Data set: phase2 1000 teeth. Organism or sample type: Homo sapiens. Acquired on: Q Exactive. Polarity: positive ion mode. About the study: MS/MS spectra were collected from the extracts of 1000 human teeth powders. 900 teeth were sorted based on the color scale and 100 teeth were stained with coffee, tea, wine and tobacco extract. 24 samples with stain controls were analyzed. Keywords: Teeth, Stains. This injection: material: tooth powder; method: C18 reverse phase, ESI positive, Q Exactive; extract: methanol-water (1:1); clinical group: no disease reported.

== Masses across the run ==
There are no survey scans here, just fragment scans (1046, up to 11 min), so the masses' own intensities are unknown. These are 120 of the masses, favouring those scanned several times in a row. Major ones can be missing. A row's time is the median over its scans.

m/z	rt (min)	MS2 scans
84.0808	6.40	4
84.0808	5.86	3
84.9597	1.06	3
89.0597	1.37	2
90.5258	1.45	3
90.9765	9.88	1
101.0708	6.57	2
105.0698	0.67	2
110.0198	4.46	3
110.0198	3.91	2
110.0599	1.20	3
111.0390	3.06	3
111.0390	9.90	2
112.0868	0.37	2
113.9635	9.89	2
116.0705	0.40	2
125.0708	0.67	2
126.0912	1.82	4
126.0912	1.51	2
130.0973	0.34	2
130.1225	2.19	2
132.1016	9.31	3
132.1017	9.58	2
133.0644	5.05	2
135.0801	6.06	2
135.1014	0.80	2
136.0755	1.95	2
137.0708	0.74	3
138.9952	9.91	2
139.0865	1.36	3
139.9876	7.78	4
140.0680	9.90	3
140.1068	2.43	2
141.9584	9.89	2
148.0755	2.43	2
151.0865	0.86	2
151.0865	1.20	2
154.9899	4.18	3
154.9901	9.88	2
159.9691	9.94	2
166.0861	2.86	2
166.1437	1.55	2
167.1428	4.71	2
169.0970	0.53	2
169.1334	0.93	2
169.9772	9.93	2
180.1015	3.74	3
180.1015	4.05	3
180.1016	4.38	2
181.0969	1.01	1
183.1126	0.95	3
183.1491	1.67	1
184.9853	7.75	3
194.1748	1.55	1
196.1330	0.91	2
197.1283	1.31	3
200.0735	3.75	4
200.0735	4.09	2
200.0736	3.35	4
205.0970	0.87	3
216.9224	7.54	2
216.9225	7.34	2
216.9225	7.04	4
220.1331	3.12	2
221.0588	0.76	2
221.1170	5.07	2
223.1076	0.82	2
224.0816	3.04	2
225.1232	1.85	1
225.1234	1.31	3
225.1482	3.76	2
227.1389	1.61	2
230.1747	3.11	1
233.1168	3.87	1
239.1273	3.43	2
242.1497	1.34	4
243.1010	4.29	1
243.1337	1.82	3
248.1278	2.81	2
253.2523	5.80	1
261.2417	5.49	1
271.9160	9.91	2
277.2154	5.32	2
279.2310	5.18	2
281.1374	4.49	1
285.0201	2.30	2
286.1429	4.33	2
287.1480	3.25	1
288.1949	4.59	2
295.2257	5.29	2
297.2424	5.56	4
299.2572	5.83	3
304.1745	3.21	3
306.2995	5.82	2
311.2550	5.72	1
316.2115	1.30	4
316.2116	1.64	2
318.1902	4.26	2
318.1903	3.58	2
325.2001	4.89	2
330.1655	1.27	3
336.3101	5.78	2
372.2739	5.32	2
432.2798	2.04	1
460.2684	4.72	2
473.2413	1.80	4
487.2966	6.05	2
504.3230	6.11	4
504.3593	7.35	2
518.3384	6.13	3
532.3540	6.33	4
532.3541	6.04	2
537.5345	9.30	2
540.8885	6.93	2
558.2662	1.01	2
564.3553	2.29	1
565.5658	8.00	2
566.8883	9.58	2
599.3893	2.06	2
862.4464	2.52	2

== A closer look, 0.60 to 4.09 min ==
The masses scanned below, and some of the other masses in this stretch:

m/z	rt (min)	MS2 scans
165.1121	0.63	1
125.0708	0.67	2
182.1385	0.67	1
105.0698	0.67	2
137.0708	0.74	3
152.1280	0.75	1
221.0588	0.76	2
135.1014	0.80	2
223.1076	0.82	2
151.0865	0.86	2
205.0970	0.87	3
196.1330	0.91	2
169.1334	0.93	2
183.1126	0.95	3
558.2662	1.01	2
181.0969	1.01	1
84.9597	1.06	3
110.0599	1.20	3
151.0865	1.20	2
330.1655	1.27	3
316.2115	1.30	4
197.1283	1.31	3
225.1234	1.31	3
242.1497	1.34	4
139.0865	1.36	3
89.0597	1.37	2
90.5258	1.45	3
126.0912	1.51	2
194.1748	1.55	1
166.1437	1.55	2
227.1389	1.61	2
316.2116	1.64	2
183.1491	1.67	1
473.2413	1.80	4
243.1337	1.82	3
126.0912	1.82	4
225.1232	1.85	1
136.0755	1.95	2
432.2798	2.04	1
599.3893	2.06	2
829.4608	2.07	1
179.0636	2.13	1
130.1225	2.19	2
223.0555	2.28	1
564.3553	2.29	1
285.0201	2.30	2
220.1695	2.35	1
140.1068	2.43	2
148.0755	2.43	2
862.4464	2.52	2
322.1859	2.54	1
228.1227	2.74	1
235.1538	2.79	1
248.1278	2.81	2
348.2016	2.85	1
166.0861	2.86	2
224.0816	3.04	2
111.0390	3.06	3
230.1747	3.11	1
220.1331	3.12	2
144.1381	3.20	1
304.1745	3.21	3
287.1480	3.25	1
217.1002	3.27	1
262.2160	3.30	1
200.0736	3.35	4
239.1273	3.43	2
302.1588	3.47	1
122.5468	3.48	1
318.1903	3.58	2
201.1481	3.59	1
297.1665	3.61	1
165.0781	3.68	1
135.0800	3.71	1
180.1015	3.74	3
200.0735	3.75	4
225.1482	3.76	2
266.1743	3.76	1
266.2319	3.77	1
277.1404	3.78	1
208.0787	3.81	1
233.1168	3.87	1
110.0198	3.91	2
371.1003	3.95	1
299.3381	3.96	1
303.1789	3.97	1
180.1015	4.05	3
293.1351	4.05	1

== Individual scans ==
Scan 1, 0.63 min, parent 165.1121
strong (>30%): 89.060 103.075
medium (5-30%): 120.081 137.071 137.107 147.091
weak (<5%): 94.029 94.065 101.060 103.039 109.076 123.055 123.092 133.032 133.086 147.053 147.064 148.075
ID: Candidate ion formulas, none certain: C7H17O4+, score 0.47. Small ions: 137.107 C8H13N2+, 120.081 C8H10N+, 103.075 C5H11O2+, 89.060 C4H9O2+. Commonly read as 120.081 (phenylalanine immonium), 89.060 (polyethylene glycol unit), though other structures fit.

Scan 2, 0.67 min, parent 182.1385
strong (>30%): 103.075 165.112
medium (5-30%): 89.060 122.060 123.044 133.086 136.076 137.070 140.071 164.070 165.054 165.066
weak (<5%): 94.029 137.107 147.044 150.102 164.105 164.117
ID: Tentatively Triethylene glycol monomethyl ether, COCCOCCOCCO (C7H16O4, [M+NH4]+). This ion alone may not settle the call. Confidence 0.50.
Fragment ions:
- 165.112 C7H17O4+ (NH3 lost)
- 133.086 C6H13O3+
- 103.075 C5H11O2+
- 89.060 C4H9O2+

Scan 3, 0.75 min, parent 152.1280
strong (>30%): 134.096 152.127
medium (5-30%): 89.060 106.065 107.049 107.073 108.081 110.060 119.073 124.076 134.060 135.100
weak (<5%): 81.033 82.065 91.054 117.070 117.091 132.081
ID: Best ion formula, uncertain: C6H18NO3+.

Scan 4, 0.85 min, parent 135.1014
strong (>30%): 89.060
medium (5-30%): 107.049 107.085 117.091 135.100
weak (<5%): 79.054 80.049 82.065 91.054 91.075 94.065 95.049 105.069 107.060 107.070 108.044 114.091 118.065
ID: Tentatively 2-(2-Ethoxyethoxy)ethanol, CCOCCOCCO (C6H14O3, [M+H]+). Confidence 0.68. Likely class: Organooxygen compounds.
Fragment ions:
- 135.100 precursor
- 117.091 C6H13O2+ (H2O lost)
- 89.060 C4H9O2+ (C2H6O lost)
Structure candidates for C6H14O3 [M+H]+, most likely first:
- 2-(2-Ethoxyethoxy)ethanol, CCOCCOCCO 0.68
- none of these 0.32

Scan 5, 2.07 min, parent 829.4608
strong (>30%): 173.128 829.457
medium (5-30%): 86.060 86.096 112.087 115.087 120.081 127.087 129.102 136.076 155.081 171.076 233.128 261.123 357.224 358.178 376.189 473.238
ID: Small ions: 173.128 C8H17N2O2+, 171.076 C7H11N2O3+, 155.081 C7H11N2O2+, 136.076 C8H10NO+, 129.102 C6H13N2O+, 127.087 C6H11N2O+, 120.081 C8H10N+, 115.087 C5H11N2O+, 112.087 C5H10N3+, 86.096 C5H12N+, 86.060 C4H8NO+. Commonly read as 136.076 (tyrosine immonium), 120.081 (phenylalanine immonium), 86.096 (leucine or isoleucine immonium), though other structures fit.

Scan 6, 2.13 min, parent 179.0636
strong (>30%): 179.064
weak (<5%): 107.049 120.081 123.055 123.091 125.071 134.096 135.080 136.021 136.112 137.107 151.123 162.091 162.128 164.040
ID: Likely formula C9H10N2S ([M+H]+, ion C9H11N2S+).

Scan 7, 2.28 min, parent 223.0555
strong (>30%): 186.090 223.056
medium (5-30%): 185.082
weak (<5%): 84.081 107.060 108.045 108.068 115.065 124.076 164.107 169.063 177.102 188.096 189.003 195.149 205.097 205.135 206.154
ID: Best ion formula, uncertain: C10H10ClN4+. What was isolated is the M+2 isotope of that ion. Confidence 0.74.

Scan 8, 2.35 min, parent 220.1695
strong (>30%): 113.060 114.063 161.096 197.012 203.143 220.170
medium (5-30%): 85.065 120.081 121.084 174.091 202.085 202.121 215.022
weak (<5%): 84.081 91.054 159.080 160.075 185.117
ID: Likely formula C14H21NO ([M+H]+, ion C14H22NO+). Much of the strong signal is not assigned to this ion.

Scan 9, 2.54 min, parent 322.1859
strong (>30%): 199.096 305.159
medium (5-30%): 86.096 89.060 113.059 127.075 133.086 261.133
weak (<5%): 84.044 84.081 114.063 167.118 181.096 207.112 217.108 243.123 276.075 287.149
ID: Likely formula C14H24O7 ([M+NH4]+, ion C14H28NO7+). Confidence 0.91.
Fragment ions:
- 305.159 C14H25O7+ (NH3 lost)
- 287.149 C14H23O6+ (H2O + NH3 lost)
- 261.133 C12H21O6+ (C2H7NO lost)
- 133.086 C6H13O3+ (C8H15NO4 lost)
- 127.075 C7H11O2+ (C7H17NO5 lost)
- 113.059 C6H9O2+
- 89.060 C4H9O2+

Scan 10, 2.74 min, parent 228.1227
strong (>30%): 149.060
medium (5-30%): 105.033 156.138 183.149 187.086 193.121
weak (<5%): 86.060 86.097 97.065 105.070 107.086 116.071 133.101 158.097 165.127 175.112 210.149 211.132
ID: Likely 2-(2-Hydroxyethoxy)ethyl benzoate, O=C(OCCOCCO)c1ccccc1 (C11H14O4, [M+NH4]+). Confidence 0.74. Likely class: Benzene and substituted derivatives.
Fragment ions:
- 156.138 C9H18NO+ (C2O3 lost)
- 149.060 C9H9O2+ (piece *CCOC(=O)c1ccccc1)
- 105.033 C7H5O+ benzoyl
Structure candidates for C11H14O4 [M+NH4]+, most likely first:
- 2-(2-Hydroxyethoxy)ethyl benzoate, O=C(OCCOCCO)c1ccccc1 0.74
- none of these 0.26

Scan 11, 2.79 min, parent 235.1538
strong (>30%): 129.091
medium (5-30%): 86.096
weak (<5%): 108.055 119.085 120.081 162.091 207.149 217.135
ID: Best ion formula, uncertain: C11H23O5+. Confidence 0.76.
Fragment ions:
- 129.091 C7H13O2+ (C4H10O3 lost)
Structure candidates for C11H22O5 [M+H]+, most likely first:
- 2-[2-(2-hydroxyethoxy)ethoxy]ethyl pentanoate, CCCCC(=O)OCCOCCOCCO 0.11
- CC(C)CC(=O)OCCOCCOCCO (in silico) 0.04
- none of these 0.85

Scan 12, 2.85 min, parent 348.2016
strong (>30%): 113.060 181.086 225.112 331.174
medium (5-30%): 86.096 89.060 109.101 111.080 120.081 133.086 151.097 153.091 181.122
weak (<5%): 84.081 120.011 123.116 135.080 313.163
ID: Likely formula C16H26O7 ([M+NH4]+, ion C16H30NO7+). Confidence 0.87.
Fragment ions:
- 331.174 C16H27O7+ (NH3 lost)
- 181.122 C11H17O2+ (C5H13NO5 lost)
- 181.086 C10H13O3+
- 153.091 C9H13O2+ (C7H17NO5 lost)
- 151.097 C6H15O4+ (C10H15NO3 lost)
- 133.086 C6H13O3+
- 113.060 C6H9O2+
- 111.080 C7H11O+
- 109.101 C8H13+
- 89.060 C4H9O2+
Structure candidates for C16H26O7 [M+NH4]+, most likely first:
- CC12CCC(C(=O)OCCOCCOCCO)(OC1=O)C2(C)C (in silico) 0.09
- Tetraethylene glycol dimethacrylate, C=C(C)C(=O)OCCOCCOCCOCCOC(=O)C(=C)C 0.04
- none of these 0.87

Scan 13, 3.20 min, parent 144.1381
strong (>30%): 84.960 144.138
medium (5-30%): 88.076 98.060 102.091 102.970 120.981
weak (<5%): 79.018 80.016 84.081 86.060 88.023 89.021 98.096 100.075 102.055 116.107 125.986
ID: Likely formula C8H17NO ([M+H]+, ion C8H18NO+).

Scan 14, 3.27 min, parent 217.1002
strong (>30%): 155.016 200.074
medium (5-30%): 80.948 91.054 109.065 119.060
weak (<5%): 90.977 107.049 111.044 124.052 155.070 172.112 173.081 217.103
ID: The ion is C9H17N2O2S+.

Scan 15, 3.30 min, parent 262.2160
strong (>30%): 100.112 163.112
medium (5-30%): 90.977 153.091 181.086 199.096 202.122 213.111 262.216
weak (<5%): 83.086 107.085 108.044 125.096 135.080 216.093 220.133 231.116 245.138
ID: Likely formula C17H27NO ([M+H]+, ion C17H28NO+). This scan alone may not settle the call. Confidence 0.78.
Fragment ions:
- 262.216 precursor
- 163.112 C11H15O+ (C6H13N lost)
- 100.112 C6H14N+ (C11H14O lost)

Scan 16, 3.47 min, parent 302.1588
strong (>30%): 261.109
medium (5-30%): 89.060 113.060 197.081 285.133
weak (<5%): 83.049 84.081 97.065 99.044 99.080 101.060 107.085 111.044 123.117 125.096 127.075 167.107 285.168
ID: The ion is C14H24NO6+. This scan alone may not settle the call. Much of the strong signal is not assigned to this ion.

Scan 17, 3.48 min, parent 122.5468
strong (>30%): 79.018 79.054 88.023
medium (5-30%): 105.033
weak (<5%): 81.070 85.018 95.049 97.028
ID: Unassigned.

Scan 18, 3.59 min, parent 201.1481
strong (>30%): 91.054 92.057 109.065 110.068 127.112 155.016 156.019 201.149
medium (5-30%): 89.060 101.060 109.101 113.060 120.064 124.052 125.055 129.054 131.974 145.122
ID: Best ion formula, uncertain: C11H21O3+. Much of the strong signal is not assigned to this ion.

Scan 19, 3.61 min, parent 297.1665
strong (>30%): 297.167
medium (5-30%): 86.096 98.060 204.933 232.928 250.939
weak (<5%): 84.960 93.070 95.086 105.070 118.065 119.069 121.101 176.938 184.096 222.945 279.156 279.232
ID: Likely inorganic or metal-containing ion. This scan alone may not settle the call. Confidence 0.78.

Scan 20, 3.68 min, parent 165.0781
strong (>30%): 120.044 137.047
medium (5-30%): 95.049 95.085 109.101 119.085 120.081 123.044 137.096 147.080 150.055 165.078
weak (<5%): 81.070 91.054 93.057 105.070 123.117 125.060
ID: Neutral losses: C2H4 to 137.047. Small ions: 123.044 C7H7O2+, 120.081 C8H10N+, 119.085 C9H11+, 95.085 C7H11+, 95.049 C6H7O+.

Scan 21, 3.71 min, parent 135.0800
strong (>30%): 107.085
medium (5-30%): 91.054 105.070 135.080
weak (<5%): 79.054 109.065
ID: Likely formula C9H10O ([M+H]+, ion C9H11O+). Confidence 0.88. Likely class: Benzene and substituted derivatives.
Fragment ions:
- 135.080 precursor
- 109.065 C7H9O+ (C2H2 lost)
- 107.085 C8H11+ (CO lost)
- 105.070 C8H9+ (CH2O lost)
- 91.054 C7H7+ (C2H4O lost)
Structure candidates for C9H10O [M+H]+, most likely first:
- 3,4-Dimethylbenzaldehyde, Cc1ccc(C=O)cc1C 0.15
- 2,4-Dimethylbenzaldehyde, Cc1ccc(C=O)c(C)c1 0.07
- 3,5-Dimethylbenzaldehyde, Cc1cc(C)cc(C=O)c1 0.04
- none of these 0.74

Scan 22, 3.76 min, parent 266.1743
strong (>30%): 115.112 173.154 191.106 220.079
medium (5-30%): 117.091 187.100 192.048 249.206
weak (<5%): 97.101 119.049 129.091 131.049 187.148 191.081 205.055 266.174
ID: Best ion formula, uncertain: C15H24NO3+. This scan alone may not settle the call. Confidence 0.76.
Fragment ions:
- 266.174 precursor
- 191.106 C12H15O2+ (C3H9NO lost)
- 173.154 C10H21O2+ (C5H3NO lost)
- 117.091 C6H13O2+ (C9H11NO lost)
- 115.112 C7H15O+ (C8H9NO2 lost)

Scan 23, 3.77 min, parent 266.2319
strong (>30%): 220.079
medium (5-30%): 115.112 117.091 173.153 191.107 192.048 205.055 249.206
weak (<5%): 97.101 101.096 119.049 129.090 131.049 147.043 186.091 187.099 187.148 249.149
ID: Likely formula C13H28O4 ([M+NH4]+, ion C13H32NO4+). Much of the strong signal is not assigned to this ion.

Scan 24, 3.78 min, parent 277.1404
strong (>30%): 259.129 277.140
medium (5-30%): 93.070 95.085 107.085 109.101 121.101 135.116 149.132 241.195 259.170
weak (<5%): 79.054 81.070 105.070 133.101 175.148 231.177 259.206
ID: The ion is C14H22NaO4+. This ion alone may not settle the call. Confidence 0.97.
Fragment ions:
- 277.140 precursor
- 259.129 C14H20NaO3+ (H2O lost)
- 175.148 C13H19+ (CH3NaO4 lost)
- 149.132 C11H17+ (C3H5NaO4 lost)
- 135.116 C10H15+ (C4H7NaO4 lost)
- 133.101 C10H13+ (C4H9NaO4 lost)
- 121.101 C9H13+ (C5H9NaO4 lost)
- 109.101 C8H13+ (C6H9NaO4 lost)
- 107.085 C8H11+ (C6H11NaO4 lost)
- 105.070 C8H9+ (C6H13NaO4 lost)
- 95.085 C7H11+ (C7H11NaO4 lost)
- 93.070 C7H9+ (C7H13NaO4 lost)
- 81.070 C6H9+ (C8H13NaO4 lost)
- 79.054 C6H7+ (C8H15NaO4 lost)

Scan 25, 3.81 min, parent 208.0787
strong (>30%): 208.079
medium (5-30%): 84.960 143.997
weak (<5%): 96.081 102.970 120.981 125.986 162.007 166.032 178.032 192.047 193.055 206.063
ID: Neutral losses: C3H6 to 166.032. Small ions: 96.081 C6H10N+.

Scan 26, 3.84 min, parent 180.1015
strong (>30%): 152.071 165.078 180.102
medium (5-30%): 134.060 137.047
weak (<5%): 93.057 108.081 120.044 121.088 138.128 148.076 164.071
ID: Tentatively ethyl 4-(methylamino)benzoate, CCOC(=O)c1ccc(NC)cc1 (C10H13NO2, [M+H]+). Confidence 0.61. Likely class: Benzene and substituted derivatives.
Fragment ions:
- 180.102 precursor
- 165.078 C9H11NO2+•
- 152.071 C8H10NO2+ (C2H4 lost)
- 137.047 C7H7NO2+•
- 134.060 C8H8NO+ (C2H6O lost)
- 120.044 C7H6NO+ (C3H8O lost)
- 108.081 C7H10N+ (C3H4O2 lost)
Structure candidates for C10H13NO2 [M+H]+, most likely first:
- ethyl 4-(methylamino)benzoate, CCOC(=O)c1ccc(NC)cc1 0.61
- methyl 4-(dimethylamino)benzoate, COC(=O)c1ccc(N(C)C)cc1 0.04
- none of these 0.35

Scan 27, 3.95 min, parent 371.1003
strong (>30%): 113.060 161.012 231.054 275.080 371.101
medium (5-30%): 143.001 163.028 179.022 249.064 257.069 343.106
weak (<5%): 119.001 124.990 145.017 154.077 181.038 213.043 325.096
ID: Neutral losses: CO to 343.106. Small ions: 113.060 C6H9O2+.

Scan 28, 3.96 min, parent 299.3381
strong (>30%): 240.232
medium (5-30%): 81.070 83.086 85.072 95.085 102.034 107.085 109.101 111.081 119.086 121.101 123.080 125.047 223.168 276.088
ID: Small ions: 95.085 C7H11+, 83.086 C6H11+, 81.070 C6H9+.

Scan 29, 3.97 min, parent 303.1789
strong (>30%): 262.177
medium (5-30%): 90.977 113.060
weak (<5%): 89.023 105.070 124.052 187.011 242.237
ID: Candidate ion formulas, none certain: C15H27O6+, score 0.41. Small ions: 113.060 C6H9O2+.

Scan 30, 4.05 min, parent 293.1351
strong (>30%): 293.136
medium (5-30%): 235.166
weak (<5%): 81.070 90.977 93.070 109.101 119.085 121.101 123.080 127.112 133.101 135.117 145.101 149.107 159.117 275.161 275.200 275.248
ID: Likely formula C14H22O5 ([M+Na]+, ion C14H22NaO5+). This ion alone may not settle the call. Confidence 0.75.
Fragment ions:
- 293.136 precursor
- 159.117 C12H15+
- 145.101 C11H13+
- 135.117 C10H15+ (C4H7NaO5 lost)
- 133.101 C10H13+ (C4H9NaO5 lost)
- 127.112 C8H15O+ (C6H7NaO4 lost)
- 123.080 C8H11O+ (C6H11NaO4 lost)
- 121.101 C9H13+ (C5H9NaO5 lost)
- 119.085 C9H11+ (C5H11NaO5 lost)
- 109.101 C8H13+ (C6H9NaO5 lost)
- 93.070 C7H9+
- 81.070 C6H9+

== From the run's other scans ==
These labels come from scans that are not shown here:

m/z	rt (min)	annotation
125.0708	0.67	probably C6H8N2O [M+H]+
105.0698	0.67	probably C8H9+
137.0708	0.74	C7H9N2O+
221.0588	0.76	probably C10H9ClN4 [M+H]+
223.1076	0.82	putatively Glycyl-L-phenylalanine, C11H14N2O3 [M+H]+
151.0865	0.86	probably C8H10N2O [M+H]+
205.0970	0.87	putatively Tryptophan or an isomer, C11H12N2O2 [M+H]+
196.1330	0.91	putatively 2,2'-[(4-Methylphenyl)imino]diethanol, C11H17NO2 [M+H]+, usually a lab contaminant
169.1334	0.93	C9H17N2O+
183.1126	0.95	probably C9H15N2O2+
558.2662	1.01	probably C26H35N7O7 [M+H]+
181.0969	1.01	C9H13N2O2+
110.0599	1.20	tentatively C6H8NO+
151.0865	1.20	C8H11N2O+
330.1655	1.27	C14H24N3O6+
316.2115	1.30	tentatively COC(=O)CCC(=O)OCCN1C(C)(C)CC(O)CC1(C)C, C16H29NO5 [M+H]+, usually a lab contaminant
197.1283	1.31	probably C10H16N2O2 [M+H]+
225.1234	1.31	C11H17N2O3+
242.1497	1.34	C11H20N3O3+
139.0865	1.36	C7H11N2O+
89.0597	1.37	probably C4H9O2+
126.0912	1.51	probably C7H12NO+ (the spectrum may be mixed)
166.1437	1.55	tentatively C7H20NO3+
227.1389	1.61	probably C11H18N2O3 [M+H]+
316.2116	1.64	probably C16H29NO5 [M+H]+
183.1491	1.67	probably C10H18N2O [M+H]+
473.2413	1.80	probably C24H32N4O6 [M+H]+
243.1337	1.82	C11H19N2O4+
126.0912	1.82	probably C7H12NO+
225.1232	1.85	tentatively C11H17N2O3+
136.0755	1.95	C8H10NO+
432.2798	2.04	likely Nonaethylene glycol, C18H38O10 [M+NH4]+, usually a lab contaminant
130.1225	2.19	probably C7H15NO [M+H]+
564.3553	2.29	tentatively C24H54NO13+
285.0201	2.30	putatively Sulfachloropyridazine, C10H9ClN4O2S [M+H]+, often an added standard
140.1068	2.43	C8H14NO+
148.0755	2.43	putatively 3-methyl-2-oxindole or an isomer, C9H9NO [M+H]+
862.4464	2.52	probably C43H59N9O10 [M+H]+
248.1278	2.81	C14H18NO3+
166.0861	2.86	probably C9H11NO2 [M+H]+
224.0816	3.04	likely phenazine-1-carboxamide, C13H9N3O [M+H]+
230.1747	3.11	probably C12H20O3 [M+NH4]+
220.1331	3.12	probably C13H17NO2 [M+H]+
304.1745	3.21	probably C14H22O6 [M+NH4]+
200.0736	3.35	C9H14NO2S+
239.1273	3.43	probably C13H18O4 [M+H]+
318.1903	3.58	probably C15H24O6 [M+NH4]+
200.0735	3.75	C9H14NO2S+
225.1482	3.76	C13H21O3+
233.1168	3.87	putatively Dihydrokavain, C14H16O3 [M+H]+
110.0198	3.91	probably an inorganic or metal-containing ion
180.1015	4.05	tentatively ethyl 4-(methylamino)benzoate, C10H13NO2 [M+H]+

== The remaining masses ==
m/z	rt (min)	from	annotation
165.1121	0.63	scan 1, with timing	probably [M+H]+ of the molecule that gives 182.1385 (tentatively Triethylene glycol monomethyl ether), usually a lab contaminant
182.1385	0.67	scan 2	tentatively Triethylene glycol monomethyl ether, C7H16O4 [M+NH4]+, usually a lab contaminant
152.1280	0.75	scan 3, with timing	probably [M+NH4]+ of the molecule that gives 135.1014 (tentatively 2-(2-Ethoxyethoxy)ethanol), usually a lab contaminant
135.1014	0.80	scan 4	tentatively 2-(2-Ethoxyethoxy)ethanol, C6H14O3 [M+H]+, usually a lab contaminant
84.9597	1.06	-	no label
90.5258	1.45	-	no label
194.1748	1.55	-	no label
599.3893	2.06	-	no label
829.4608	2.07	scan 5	no label
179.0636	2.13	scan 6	probably C9H10N2S [M+H]+
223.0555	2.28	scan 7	perhaps an isotope peak of C10H10ClN4+
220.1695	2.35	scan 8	probably C14H21NO [M+H]+ (the spectrum may be mixed)
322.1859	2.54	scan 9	probably C14H24O7 [M+NH4]+
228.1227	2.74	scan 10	likely 2-(2-Hydroxyethoxy)ethyl benzoate, C11H14O4 [M+NH4]+, usually a lab contaminant
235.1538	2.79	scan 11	tentatively C11H23O5+
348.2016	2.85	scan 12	probably C16H26O7 [M+NH4]+
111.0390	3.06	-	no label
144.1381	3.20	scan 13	probably C8H17NO [M+H]+
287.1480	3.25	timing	probably [M+H]+ of the molecule that gives 304.1745 (C14H22O6)
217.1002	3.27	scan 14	probably C9H17N2O2S+
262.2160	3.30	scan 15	probably C17H27NO [M+H]+
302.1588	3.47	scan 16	probably C14H24NO6+ (the spectrum may be mixed)
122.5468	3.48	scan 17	no label
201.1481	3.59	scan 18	tentatively C11H21O3+ (the spectrum may be mixed)
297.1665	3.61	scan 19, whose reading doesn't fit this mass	no label
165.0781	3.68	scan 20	no label
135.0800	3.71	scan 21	probably C9H10O [M+H]+
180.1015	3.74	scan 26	tentatively ethyl 4-(methylamino)benzoate, C10H13NO2 [M+H]+
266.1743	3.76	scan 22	tentatively C15H24NO3+
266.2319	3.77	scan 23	probably C13H28O4 [M+NH4]+ (the spectrum may be mixed)
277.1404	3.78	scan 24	probably C14H22NaO4+
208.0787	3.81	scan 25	no label
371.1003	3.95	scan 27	no label
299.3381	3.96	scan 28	no label
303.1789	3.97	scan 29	no label
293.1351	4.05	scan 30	probably C14H22O5 [M+Na]+

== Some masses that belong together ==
- At 0.67 min, 2 masses probably come from one molecule, tentatively Triethylene glycol monomethyl ether (C7H16O4), usually a lab contaminant: 182.1385 [M+NH4]+ and 165.1121 [M+H]+.
- At 0.80 min, 2 masses probably come from one molecule, tentatively 2-(2-Ethoxyethoxy)ethanol (C6H14O3), usually a lab contaminant: 135.1014 [M+H]+ and 152.1280 [M+NH4]+.
- At 3.21 min, 2 masses probably come from one molecule, C14H22O6: 304.1745 [M+NH4]+ and 287.1480 [M+H]+.